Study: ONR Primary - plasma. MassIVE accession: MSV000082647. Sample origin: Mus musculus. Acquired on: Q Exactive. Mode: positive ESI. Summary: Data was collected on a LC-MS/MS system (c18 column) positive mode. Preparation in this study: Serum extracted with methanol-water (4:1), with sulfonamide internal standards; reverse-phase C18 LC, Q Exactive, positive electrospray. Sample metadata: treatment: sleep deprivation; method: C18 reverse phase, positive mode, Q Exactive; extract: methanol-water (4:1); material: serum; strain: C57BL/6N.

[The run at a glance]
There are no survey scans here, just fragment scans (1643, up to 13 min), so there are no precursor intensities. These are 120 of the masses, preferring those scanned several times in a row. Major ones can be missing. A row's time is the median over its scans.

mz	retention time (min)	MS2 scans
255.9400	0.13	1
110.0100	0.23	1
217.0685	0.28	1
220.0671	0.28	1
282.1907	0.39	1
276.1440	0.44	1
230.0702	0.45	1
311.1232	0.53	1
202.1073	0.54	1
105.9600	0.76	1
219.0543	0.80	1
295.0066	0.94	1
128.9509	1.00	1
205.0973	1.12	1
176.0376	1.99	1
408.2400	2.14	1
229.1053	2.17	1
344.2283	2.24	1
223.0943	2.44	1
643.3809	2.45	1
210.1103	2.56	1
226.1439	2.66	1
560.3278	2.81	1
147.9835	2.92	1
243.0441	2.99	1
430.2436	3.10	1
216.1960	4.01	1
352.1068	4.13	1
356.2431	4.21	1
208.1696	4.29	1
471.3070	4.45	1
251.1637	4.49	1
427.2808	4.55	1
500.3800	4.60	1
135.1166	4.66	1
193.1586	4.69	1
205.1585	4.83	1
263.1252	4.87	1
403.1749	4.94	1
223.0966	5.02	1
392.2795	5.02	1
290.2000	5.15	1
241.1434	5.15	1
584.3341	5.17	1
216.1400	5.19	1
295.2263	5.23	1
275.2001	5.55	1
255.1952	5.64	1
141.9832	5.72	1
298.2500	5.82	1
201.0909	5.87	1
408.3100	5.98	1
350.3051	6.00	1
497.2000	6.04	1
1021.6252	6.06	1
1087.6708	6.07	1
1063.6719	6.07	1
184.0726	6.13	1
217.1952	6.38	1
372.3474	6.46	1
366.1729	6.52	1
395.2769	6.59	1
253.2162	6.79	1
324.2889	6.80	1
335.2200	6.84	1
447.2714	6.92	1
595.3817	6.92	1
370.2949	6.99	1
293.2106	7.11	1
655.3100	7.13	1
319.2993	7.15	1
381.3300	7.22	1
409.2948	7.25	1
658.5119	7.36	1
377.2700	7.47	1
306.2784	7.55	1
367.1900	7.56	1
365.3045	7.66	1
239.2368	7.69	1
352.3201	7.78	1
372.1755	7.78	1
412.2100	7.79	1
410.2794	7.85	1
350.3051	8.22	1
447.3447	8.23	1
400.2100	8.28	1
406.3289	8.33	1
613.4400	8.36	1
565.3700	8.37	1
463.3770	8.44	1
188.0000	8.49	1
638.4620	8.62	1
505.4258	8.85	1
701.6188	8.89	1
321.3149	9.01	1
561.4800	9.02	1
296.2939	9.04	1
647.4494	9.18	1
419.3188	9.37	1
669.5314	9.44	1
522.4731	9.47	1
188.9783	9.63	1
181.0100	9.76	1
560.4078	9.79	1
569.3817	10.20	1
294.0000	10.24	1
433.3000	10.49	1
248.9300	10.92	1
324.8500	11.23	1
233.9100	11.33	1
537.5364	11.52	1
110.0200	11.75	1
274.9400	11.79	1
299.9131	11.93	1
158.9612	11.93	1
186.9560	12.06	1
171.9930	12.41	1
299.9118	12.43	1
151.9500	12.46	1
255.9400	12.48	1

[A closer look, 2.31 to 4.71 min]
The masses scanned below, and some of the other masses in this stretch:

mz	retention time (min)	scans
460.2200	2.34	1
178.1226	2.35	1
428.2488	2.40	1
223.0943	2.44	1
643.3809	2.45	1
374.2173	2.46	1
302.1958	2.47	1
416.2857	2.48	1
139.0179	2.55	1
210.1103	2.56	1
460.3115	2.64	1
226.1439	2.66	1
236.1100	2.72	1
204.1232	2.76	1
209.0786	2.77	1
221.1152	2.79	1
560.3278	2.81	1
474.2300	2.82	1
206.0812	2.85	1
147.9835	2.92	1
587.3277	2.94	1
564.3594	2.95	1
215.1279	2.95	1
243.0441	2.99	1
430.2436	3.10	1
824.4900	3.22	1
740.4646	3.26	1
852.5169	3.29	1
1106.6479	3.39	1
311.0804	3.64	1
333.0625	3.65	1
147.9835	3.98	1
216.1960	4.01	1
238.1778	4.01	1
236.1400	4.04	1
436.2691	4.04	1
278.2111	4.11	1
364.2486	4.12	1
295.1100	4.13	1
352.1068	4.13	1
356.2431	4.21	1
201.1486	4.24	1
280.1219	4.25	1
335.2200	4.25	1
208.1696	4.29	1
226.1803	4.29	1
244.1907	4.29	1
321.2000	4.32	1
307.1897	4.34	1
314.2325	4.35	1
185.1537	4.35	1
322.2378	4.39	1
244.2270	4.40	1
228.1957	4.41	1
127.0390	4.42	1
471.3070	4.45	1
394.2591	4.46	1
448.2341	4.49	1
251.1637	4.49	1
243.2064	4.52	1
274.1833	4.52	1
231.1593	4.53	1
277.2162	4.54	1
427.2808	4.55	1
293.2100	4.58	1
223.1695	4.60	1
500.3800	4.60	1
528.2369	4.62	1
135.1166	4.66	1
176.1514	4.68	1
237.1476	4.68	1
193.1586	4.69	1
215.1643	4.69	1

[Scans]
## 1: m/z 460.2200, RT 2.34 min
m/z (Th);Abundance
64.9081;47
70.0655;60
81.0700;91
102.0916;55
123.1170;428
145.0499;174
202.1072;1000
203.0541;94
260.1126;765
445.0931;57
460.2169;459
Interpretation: Tentative composition C21H34NO10+. (p = 0.58).
Peak assignments:
  m/z 70.0655 C4H8N+
  m/z 81.0700 C6H9+
  m/z 102.0916 C5H12NO+
  m/z 123.1170 C9H15+
  m/z 145.0499 C6H9O4+
  m/z 202.1072 C9H16NO4+
  m/z 203.0541 C8H11O6+
  m/z 260.1126 C11H18NO6+
  m/z 460.2169 precursor
Structure candidates for C21H33NO10 [M+H]+, most likely first:
  CC1(C)CC(OC(=O)CCC(=O)O)CC(C)(C)N1CCOC(=O)CCC(=O)OCC(=O)O (in silico): 11%
  other: 89%

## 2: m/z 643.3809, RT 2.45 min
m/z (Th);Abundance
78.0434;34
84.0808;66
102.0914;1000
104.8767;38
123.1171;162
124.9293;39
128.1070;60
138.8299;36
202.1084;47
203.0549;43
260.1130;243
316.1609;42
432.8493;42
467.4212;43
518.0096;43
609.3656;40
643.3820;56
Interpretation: Fragments with one fitting formula: 128.1070 C7H14NO+, 123.1171 C9H15+, 102.0914 C5H12NO+, 84.0808 C5H10N+. Candidate ion formulas, none certain: C32H55N2O11+ 0.13.

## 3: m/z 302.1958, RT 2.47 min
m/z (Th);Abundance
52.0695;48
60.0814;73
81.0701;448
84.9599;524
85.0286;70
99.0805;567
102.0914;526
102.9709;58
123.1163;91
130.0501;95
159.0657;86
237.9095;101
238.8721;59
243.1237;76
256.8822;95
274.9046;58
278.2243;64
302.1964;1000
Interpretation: Likely formula C15H27NO5 ([M+H]+, ion C15H28NO5+). A better scan would help confirm this. (p = 0.85).
Peak assignments:
  m/z 60.0814 C3H10N+
  m/z 81.0701 C6H9+
  m/z 85.0286 C4H5O2+
  m/z 99.0805 C6H11O+
  m/z 102.0914 C5H12NO+
  m/z 123.1163 C9H15+
  m/z 130.0501 C5H8NO3+
  m/z 159.0657 C7H11O4+
  m/z 243.1237 C12H19O5+ loss of C3H9N
  m/z 302.1964 precursor
Structure candidates for C15H27NO5 [M+H]+, most likely first:
  CC1CCCC(CC(=O)OC(CC(=O)[O-])C[N+](C)(C)C)O1 (in silico): 10%
  other: 90%

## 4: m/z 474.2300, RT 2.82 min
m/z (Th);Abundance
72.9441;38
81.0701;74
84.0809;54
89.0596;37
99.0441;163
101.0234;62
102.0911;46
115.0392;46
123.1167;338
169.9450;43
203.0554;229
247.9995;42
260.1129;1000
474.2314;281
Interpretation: Tentative composition C22H36NO10+. (p = 0.70).
Peak assignments:
  m/z 81.0701 C6H9+
  m/z 84.0809 C5H10N+
  m/z 99.0441 C5H7O2+
  m/z 101.0234 C4H5O3+
  m/z 102.0911 C5H12NO+
  m/z 115.0392 C5H7O3+
  m/z 123.1167 C9H15+
  m/z 203.0554 C8H11O6+
  m/z 260.1129 C11H18NO6+
  m/z 474.2314 precursor

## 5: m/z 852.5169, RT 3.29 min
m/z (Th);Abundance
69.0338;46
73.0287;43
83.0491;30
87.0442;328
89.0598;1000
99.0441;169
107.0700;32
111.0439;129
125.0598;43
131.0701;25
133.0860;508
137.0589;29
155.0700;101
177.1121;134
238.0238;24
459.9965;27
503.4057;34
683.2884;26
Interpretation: Fragments with one fitting formula: 133.0860 C6H13O3+, 111.0439 C6H7O2+, 99.0441 C5H7O2+, 89.0598 C4H9O2+, 87.0442 C4H7O2+. Possible markers: 133.0860 (polyethylene glycol unit), 89.0598 (polyethylene glycol unit).

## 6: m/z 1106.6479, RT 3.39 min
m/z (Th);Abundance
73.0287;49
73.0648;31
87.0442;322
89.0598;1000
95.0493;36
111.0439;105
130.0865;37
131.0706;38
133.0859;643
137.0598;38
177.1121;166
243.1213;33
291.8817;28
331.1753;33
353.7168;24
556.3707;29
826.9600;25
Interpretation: Fragments with one fitting formula: 133.0859 C6H13O3+, 111.0439 C6H7O2+, 89.0598 C4H9O2+, 87.0442 C4H7O2+. Possible markers: 133.0859 (polyethylene glycol unit), 89.0598 (polyethylene glycol unit).

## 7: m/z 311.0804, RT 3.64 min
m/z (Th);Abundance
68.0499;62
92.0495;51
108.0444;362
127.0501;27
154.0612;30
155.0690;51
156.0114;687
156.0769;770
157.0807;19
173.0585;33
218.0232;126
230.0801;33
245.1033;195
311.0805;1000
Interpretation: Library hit: Sulfadimethoxine; C12H14N4O4S; [M+H]+; c1cc(N)ccc1S(=O)(=O)Nc1cc(OC)nc(OC)n1.
Peak assignments:
  m/z 92.0495 C6H6N+ (*c1ccc(N)cc1)
  m/z 108.0444 C6H6NO+
  m/z 127.0501 C5H7N2O2+
  m/z 154.0612 C6H8N3O2+ (*Nc1cc(OC)nc(OC)n1)
  m/z 156.0114 C6H6NO2S+ (*S(=O)(=O)c1ccc(N)cc1)
  m/z 156.0769 C6H10N3O2+ (*Nc1cc(OC)nc(OC)n1)
  m/z 218.0232 C6H8N3O4S+ (*S(=O)(=O)Nc1cc(OC)nc(OC)n1)
  m/z 245.1033 C12H13N4O2+ loss of H2O2S
  m/z 311.0805 precursor

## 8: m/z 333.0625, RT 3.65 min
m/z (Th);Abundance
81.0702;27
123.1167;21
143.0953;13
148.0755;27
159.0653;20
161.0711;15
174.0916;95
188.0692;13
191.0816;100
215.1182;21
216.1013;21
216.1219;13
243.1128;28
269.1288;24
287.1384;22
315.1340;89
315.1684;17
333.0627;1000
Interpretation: Appears at about the same time as scan 7, and the two masses fit one molecule, C12H14N4O4S, as [M+H]+ there and [M+Na]+ here. Likely Sulfadimethoxine, COc1cc(NS(=O)(=O)c2ccc(N)cc2)nc(OC)n1 (C12H14N4O4S, [M+Na]+). (p = 0.74). Class: Benzene and substituted derivatives. This ion alone may not settle the call.
Peak assignments:
  m/z 81.0702 C6H9+
  m/z 148.0755 C9H10NO+
  m/z 159.0653 C7H11O4+
  m/z 161.0711 C9H9N2O+
  m/z 174.0916 C11H12NO+
  m/z 191.0816 C10H11N2O2+
  m/z 216.1013 C11H12N4O+•
  m/z 333.0627 precursor

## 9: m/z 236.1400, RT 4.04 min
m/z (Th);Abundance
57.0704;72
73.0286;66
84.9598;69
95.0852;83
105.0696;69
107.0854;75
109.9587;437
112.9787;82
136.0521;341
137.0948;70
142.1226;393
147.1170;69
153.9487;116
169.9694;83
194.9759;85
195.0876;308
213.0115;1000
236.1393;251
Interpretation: Fragments with one fitting formula: 147.1170 C11H15+, 142.1226 C8H16NO+, 107.0854 C8H11+, 105.0696 C8H9+, 95.0852 C7H11+, 73.0286 C3H5O2+, 57.0704 C4H9+.

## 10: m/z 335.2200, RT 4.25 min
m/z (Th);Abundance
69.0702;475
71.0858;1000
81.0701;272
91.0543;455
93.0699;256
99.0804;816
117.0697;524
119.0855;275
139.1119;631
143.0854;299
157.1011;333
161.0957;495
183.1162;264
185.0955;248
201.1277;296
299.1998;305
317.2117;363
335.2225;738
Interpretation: Ion formula C20H31O4+; adduct and structure open. (p = 1.00).
Peak assignments:
  m/z 69.0702 C5H9+
  m/z 71.0858 C5H11+
  m/z 81.0701 C6H9+
  m/z 91.0543 C7H7+
  m/z 93.0699 C7H9+
  m/z 99.0804 C6H11O+
  m/z 117.0697 C9H9+
  m/z 119.0855 C9H11+
  m/z 139.1119 C9H15O+
  m/z 143.0854 C11H11+
  m/z 157.1011 C12H13+
  m/z 161.0957 C11H13O+
  m/z 183.1162 C14H15+
  m/z 201.1277 C14H17O+
  m/z 299.1998 C20H27O2+ loss of 2 H2O
  m/z 317.2117 C20H29O3+ loss of H2O
  m/z 335.2225 precursor
Structure candidates for C20H32O5 [M+H-H2O]+, most likely first:
  15-keto-PGF2alpha (LMFA03010026), CCCCCC(=O)C=CC1C(O)CC(O)C1CC=CCCCC(=O)O: 20%
  other: 80%

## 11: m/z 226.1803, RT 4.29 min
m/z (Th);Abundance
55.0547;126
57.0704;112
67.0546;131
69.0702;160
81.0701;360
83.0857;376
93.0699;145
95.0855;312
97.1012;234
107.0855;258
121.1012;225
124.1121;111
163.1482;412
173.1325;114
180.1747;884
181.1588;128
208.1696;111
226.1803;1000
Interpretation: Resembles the [M+H-H2O]+ spectrum of FA 13:1;O2 (m/z 227.1642); the precursor differs by +HN -O. Ion formula C13H24NO2+. Probably O replaced by NH (such as acid to amide); the site is not known. The link is tentative.
Peak assignments:
  m/z 55.0547 C4H7+
  m/z 57.0704 C4H9+
  m/z 67.0546 C5H7+
  m/z 69.0702 C5H9+
  m/z 81.0701 C6H9+
  m/z 83.0857 C6H11+
  m/z 93.0699 C7H9+
  m/z 95.0855 C7H11+
  m/z 97.1012 C7H13+
  m/z 107.0855 C8H11+
  m/z 121.1012 C9H13+
  m/z 124.1121 C8H14N+
  m/z 163.1482 C12H19+ loss of CH5NO2
  m/z 180.1747 C12H22N+ loss of CH2O2
  m/z 181.1588 C12H21O+ loss of CH3NO
  m/z 226.1803 precursor

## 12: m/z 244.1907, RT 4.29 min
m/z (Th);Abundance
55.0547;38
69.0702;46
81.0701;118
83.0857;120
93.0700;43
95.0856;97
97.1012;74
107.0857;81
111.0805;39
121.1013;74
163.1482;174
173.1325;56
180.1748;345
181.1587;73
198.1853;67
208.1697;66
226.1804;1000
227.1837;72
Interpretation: Likely formula C13H25NO3 ([M+H]+, ion C13H26NO3+). (p = 0.99).
Peak assignments:
  m/z 69.0702 C5H9+
  m/z 81.0701 C6H9+
  m/z 83.0857 C6H11+
  m/z 93.0700 C7H9+
  m/z 95.0856 C7H11+
  m/z 97.1012 C7H13+
  m/z 107.0857 C8H11+
  m/z 121.1013 C9H13+
  m/z 163.1482 C12H19+
  m/z 173.1325 C13H17+
  m/z 180.1748 C12H22N+ loss of CH2O2 + H2O
  m/z 181.1587 C12H21O+ loss of CH5NO2
  m/z 198.1853 C12H24NO+ loss of CH2O2
  m/z 208.1697 C13H22NO+ loss of 2 H2O
  m/z 226.1804 C13H24NO2+ loss of H2O
Structure candidates for C13H25NO3 [M+H]+, most likely first:
  13-amino-13-oxotridecanoic acid, NC(=O)CCCCCCCCCCCC(=O)O (in silico): 21%
  other: 79%

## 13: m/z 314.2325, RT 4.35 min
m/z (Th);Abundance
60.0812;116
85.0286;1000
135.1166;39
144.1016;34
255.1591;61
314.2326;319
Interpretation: acylcarnitine; CAR 10:1; C17H31NO4; [M+H]+. The chain is known only by its carbons and double bonds.
Peak assignments:
  m/z 60.0812 C3H10N+
  m/z 85.0286 C4H5O2+
  m/z 255.1591 C14H23O4+ loss of C3H9N
  m/z 314.2326 precursor

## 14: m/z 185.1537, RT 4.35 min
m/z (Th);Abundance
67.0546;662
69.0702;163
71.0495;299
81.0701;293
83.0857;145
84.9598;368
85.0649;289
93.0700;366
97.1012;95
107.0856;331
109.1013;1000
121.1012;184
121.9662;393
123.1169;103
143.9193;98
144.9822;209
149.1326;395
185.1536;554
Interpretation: Ion formula C11H21O2+; adduct and structure open. (p = 1.00).
Peak assignments:
  m/z 67.0546 C5H7+
  m/z 69.0702 C5H9+
  m/z 71.0495 C4H7O+
  m/z 81.0701 C6H9+
  m/z 83.0857 C6H11+
  m/z 85.0649 C5H9O+
  m/z 93.0700 C7H9+
  m/z 97.1012 C7H13+ loss of C4H8O2
  m/z 107.0856 C8H11+
  m/z 109.1013 C8H13+ loss of C3H8O2
  m/z 121.1012 C9H13+
  m/z 123.1169 C9H15+ loss of C2H6O2
  m/z 149.1326 C11H17+ loss of 2 H2O
  m/z 185.1536 precursor
Structure candidates, most likely first:
  undecane-2,10-dione, CC(=O)CCCCCCCC(C)=O as [M+H]+: 11%
  4,6-dihydroxy-9-methyldecan-2-one, CC(=O)CC(O)CC(O)CCC(C)C as [M+H-H2O]+: 4%
  other: 85%

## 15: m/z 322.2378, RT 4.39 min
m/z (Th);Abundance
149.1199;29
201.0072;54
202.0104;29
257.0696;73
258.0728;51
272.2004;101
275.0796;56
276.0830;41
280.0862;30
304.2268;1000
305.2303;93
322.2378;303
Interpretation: Likely formula C19H31NO3 ([M+H]+, ion C19H32NO3+). A better scan would help confirm this. (p = 0.89).
Peak assignments:
  m/z 272.2004 C18H26NO+
  m/z 304.2268 C19H30NO2+ loss of H2O
  m/z 322.2378 precursor
Structure candidates for C19H31NO3 [M+H]+, most likely first:
  Penicolinate D, COC(=O)c1ccc(CCCCCCCCCCC(C)O)cn1: 9%
  CCCCCCCCC1CCC(O)c2[nH]c(C)c(OC)c(=O)c21: 3%
  other: 88%

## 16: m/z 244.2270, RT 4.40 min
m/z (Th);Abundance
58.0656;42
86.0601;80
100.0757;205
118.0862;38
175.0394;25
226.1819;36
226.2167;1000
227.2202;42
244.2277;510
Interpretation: Likely formula C14H29NO2 ([M+H]+, ion C14H30NO2+). (p = 0.95).
Peak assignments:
  m/z 58.0656 C3H8N+
  m/z 86.0601 C4H8NO+
  m/z 100.0757 C5H10NO+
  m/z 226.2167 C14H28NO+ loss of H2O
  m/z 244.2277 precursor

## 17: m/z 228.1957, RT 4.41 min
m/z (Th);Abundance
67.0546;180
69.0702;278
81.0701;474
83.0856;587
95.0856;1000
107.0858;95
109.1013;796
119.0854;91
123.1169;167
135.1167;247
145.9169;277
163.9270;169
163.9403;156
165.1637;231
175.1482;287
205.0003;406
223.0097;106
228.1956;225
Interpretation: Ion formula C13H26NO2+; adduct and structure open. (p = 1.00).
Peak assignments:
  m/z 67.0546 C5H7+
  m/z 69.0702 C5H9+
  m/z 81.0701 C6H9+
  m/z 83.0856 C6H11+
  m/z 95.0856 C7H11+
  m/z 107.0858 C8H11+
  m/z 109.1013 C8H13+
  m/z 119.0854 C9H11+
  m/z 123.1169 C9H15+
  m/z 135.1167 C10H15+
  m/z 165.1637 C12H21+ loss of CH5NO2
  m/z 175.1482 C13H19+ loss of 2 H2O + NH3
  m/z 228.1956 precursor

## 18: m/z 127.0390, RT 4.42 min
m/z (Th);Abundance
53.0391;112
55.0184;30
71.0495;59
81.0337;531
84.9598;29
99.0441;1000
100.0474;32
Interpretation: Ion formula C6H7O3+; adduct and structure open. (p = 1.00).
Peak assignments:
  m/z 53.0391 C4H5+ loss of C2H2O3
  m/z 71.0495 C4H7O+ loss of C2O2
  m/z 81.0337 C5H5O+ loss of CH2O2
  m/z 99.0441 C5H7O2+ loss of CO

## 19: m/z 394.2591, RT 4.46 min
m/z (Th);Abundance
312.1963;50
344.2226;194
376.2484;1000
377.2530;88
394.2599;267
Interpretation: Likely formula C22H35NO5 ([M+H]+, ion C22H36NO5+). (p = 0.99).
Peak assignments:
  m/z 312.1963 C20H26NO2+
  m/z 344.2226 C21H30NO3+
  m/z 376.2484 C22H34NO4+ loss of H2O
  m/z 394.2599 precursor

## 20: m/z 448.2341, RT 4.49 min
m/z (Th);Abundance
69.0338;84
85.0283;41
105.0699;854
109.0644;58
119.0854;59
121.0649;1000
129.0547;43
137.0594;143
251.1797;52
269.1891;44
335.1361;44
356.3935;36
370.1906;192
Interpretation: Fragments with one fitting formula: 121.0649 C8H9O+, 119.0854 C9H11+, 105.0699 C8H9+, 69.0338 C4H5O+. Candidate ion formulas, none certain: C24H34NO7+ 0.26.

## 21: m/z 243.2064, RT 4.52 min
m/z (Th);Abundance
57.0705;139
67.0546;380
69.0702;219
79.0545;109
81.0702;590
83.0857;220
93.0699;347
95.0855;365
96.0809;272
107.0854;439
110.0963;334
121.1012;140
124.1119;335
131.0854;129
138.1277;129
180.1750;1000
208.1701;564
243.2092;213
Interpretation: Likely formula C13H23NO2 ([M+NH4]+, ion C13H27N2O2+). (p = 0.73).
Peak assignments:
  m/z 57.0705 C4H9+
  m/z 67.0546 C5H7+
  m/z 69.0702 C5H9+
  m/z 79.0545 C6H7+
  m/z 81.0702 C6H9+
  m/z 83.0857 C6H11+
  m/z 93.0699 C7H9+
  m/z 95.0855 C7H11+
  m/z 96.0809 C6H10N+
  m/z 107.0854 C8H11+
  m/z 110.0963 C7H12N+
  m/z 121.1012 C9H13+
  m/z 124.1119 C8H14N+
  m/z 131.0854 C10H11+
  m/z 138.1277 C9H16N+
  m/z 180.1750 C12H22N+ loss of CH5NO2
  m/z 208.1701 C13H22NO+ loss of H2O + NH3
  m/z 243.2092 precursor
Structure candidates for C13H23NO2 [M+NH4]+, most likely first:
  12-cyanododecanoic acid, N#CCCCCCCCCCCCC(=O)O: 32%
  other: 68%

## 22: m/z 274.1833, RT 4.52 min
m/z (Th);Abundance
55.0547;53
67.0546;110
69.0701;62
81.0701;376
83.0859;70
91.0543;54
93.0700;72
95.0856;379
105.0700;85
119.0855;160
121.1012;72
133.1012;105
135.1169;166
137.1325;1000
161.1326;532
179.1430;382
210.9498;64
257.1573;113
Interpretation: Ion formula C14H28NO2S+; adduct and structure open. (p = 0.96).
Peak assignments:
  m/z 55.0547 C4H7+
  m/z 67.0546 C5H7+
  m/z 69.0701 C5H9+
  m/z 81.0701 C6H9+
  m/z 83.0859 C6H11+
  m/z 91.0543 C7H7+
  m/z 93.0700 C7H9+
  m/z 95.0856 C7H11+
  m/z 105.0700 C8H9+
  m/z 119.0855 C9H11+
  m/z 121.1012 C9H13+
  m/z 133.1012 C10H13+
  m/z 135.1169 C10H15+
  m/z 137.1325 C10H17+
  m/z 161.1326 C12H17+
  m/z 179.1430 C12H19O+
  m/z 257.1573 C14H25O2S+ loss of NH3

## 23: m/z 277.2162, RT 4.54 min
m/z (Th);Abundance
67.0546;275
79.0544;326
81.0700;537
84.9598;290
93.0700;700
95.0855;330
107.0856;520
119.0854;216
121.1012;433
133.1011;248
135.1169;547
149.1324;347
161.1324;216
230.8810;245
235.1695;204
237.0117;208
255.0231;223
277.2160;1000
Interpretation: Ion formula C18H29O2+; adduct and structure open. (p = 1.00).
Peak assignments:
  m/z 67.0546 C5H7+
  m/z 79.0544 C6H7+
  m/z 81.0700 C6H9+
  m/z 93.0700 C7H9+
  m/z 95.0855 C7H11+
  m/z 107.0856 C8H11+
  m/z 119.0854 C9H11+
  m/z 121.1012 C9H13+
  m/z 133.1011 C10H13+
  m/z 135.1169 C10H15+
  m/z 149.1324 C11H17+
  m/z 161.1324 C12H17+
  m/z 235.1695 C15H23O2+ loss of C3H6
  m/z 277.2160 precursor

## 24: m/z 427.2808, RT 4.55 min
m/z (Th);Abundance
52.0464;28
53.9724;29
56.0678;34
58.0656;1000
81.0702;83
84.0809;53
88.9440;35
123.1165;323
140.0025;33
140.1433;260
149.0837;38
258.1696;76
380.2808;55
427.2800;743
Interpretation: Likely formula C22H38N2O6 ([M+H]+, ion C22H39N2O6+). (p = 0.76).
Peak assignments:
  m/z 58.0656 C3H8N+
  m/z 81.0702 C6H9+
  m/z 84.0809 C5H10N+
  m/z 123.1165 C9H15+
  m/z 140.1433 C9H18N+
  m/z 258.1696 C13H24NO4+
  m/z 427.2800 precursor

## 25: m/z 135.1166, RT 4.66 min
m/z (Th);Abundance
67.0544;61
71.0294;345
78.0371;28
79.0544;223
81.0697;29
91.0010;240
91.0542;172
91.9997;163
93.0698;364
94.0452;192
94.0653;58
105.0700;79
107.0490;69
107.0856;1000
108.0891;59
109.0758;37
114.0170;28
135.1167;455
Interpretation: Ion formula C10H15+; adduct and structure open. (p = 0.99).
Peak assignments:
  m/z 67.0544 C5H7+ loss of C5H8
  m/z 79.0544 C6H7+ loss of C4H8
  m/z 91.0542 C7H7+ loss of C3H8
  m/z 93.0698 C7H9+ loss of C3H6
  m/z 105.0700 C8H9+ loss of C2H6
  m/z 107.0856 C8H11+ loss of C2H4
  m/z 135.1167 precursor

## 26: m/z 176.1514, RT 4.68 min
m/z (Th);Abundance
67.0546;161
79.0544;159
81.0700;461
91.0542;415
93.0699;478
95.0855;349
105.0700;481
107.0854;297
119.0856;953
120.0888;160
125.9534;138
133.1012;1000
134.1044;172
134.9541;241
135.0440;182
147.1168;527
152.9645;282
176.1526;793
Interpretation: Ion formula C13H19+; adduct and structure open. What was isolated is the M+1 isotope of that ion. (p = 0.95)

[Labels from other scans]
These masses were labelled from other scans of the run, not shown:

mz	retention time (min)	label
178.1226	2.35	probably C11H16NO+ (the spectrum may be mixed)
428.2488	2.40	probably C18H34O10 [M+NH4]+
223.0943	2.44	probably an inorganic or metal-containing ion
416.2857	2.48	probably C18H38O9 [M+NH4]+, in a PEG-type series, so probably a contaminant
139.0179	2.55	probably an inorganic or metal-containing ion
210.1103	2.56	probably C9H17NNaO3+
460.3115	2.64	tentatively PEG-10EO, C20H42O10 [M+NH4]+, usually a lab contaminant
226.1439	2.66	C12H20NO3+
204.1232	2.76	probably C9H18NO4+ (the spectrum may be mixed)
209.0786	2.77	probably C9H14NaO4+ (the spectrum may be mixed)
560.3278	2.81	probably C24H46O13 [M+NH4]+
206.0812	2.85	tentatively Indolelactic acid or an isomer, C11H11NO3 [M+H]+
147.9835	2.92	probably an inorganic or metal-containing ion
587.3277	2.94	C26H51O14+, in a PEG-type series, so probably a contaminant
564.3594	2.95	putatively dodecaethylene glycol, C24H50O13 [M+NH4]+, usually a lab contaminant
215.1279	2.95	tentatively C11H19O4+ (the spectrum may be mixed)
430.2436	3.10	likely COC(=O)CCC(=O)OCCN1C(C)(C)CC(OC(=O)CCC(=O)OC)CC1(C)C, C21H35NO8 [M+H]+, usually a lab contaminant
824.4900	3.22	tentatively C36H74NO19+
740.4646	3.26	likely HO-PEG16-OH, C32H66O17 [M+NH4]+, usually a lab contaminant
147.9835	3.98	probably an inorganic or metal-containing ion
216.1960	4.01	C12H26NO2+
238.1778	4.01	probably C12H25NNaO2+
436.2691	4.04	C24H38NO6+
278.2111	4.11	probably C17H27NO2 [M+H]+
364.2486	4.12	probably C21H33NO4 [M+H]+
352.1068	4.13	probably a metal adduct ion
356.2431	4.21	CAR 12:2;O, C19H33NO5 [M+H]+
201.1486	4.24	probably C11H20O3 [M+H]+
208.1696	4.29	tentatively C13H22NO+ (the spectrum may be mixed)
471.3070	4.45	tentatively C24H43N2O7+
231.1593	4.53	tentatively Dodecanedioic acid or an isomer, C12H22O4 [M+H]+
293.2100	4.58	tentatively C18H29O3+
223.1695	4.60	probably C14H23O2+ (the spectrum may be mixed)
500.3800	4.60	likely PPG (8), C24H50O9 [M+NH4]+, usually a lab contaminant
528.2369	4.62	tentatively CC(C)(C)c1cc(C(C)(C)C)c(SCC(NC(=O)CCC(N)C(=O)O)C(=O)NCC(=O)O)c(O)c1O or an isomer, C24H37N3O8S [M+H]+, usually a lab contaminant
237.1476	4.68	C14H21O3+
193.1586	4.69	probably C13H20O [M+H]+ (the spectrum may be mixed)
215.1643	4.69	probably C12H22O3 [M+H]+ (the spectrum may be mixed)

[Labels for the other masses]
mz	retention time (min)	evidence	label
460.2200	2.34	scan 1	tentatively C21H34NO10+
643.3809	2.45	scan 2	unassigned
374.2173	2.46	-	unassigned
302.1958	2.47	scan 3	probably C15H27NO5 [M+H]+
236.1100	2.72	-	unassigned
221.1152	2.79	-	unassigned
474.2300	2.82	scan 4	tentatively C22H36NO10+
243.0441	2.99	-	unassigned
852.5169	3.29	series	probably an ethoxylated polymer, one of a series with steps of C2H4O
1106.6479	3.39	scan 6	unassigned
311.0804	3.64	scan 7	putatively Sulfadimethoxine, C12H14N4O4S [M+H]+, often an added standard
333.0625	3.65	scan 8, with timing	probably [M+Na]+ of the molecule that gives 311.0804 (putatively Sulfadimethoxine), often an added standard
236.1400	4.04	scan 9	unassigned
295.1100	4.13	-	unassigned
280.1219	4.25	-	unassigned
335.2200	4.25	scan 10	C20H31O4+
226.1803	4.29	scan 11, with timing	probably [M+H-H2O]+ of the molecule that gives 244.1907 (C13H25NO3)
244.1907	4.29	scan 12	probably C13H25NO3 [M+H]+
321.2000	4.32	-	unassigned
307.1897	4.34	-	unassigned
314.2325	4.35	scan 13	CAR 10:1, C17H31NO4 [M+H]+
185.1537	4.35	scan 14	C11H21O2+
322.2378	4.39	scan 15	probably C19H31NO3 [M+H]+
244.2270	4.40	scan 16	probably C14H29NO2 [M+H]+
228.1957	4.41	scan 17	C13H26NO2+
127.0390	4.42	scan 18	C6H7O3+
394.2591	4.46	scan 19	probably C22H35NO5 [M+H]+
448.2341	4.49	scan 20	unassigned
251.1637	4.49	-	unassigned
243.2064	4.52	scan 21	probably C13H23NO2 [M+NH4]+
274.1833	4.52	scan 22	C14H28NO2S+
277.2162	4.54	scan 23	C18H29O2+
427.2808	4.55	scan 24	probably C22H38N2O6 [M+H]+
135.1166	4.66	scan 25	C10H15+
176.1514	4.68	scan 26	perhaps an isotope peak of C13H19+

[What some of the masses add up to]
- At 3.64 min, 2 masses probably come from one molecule, putatively Sulfadimethoxine (C12H14N4O4S), often an added standard: 311.0804 [M+H]+ and 333.0625 [M+Na]+.
- At 4.29 min, 2 masses probably come from one molecule, C13H25NO3: 244.1907 [M+H]+ and 226.1803 [M+H-H2O]+.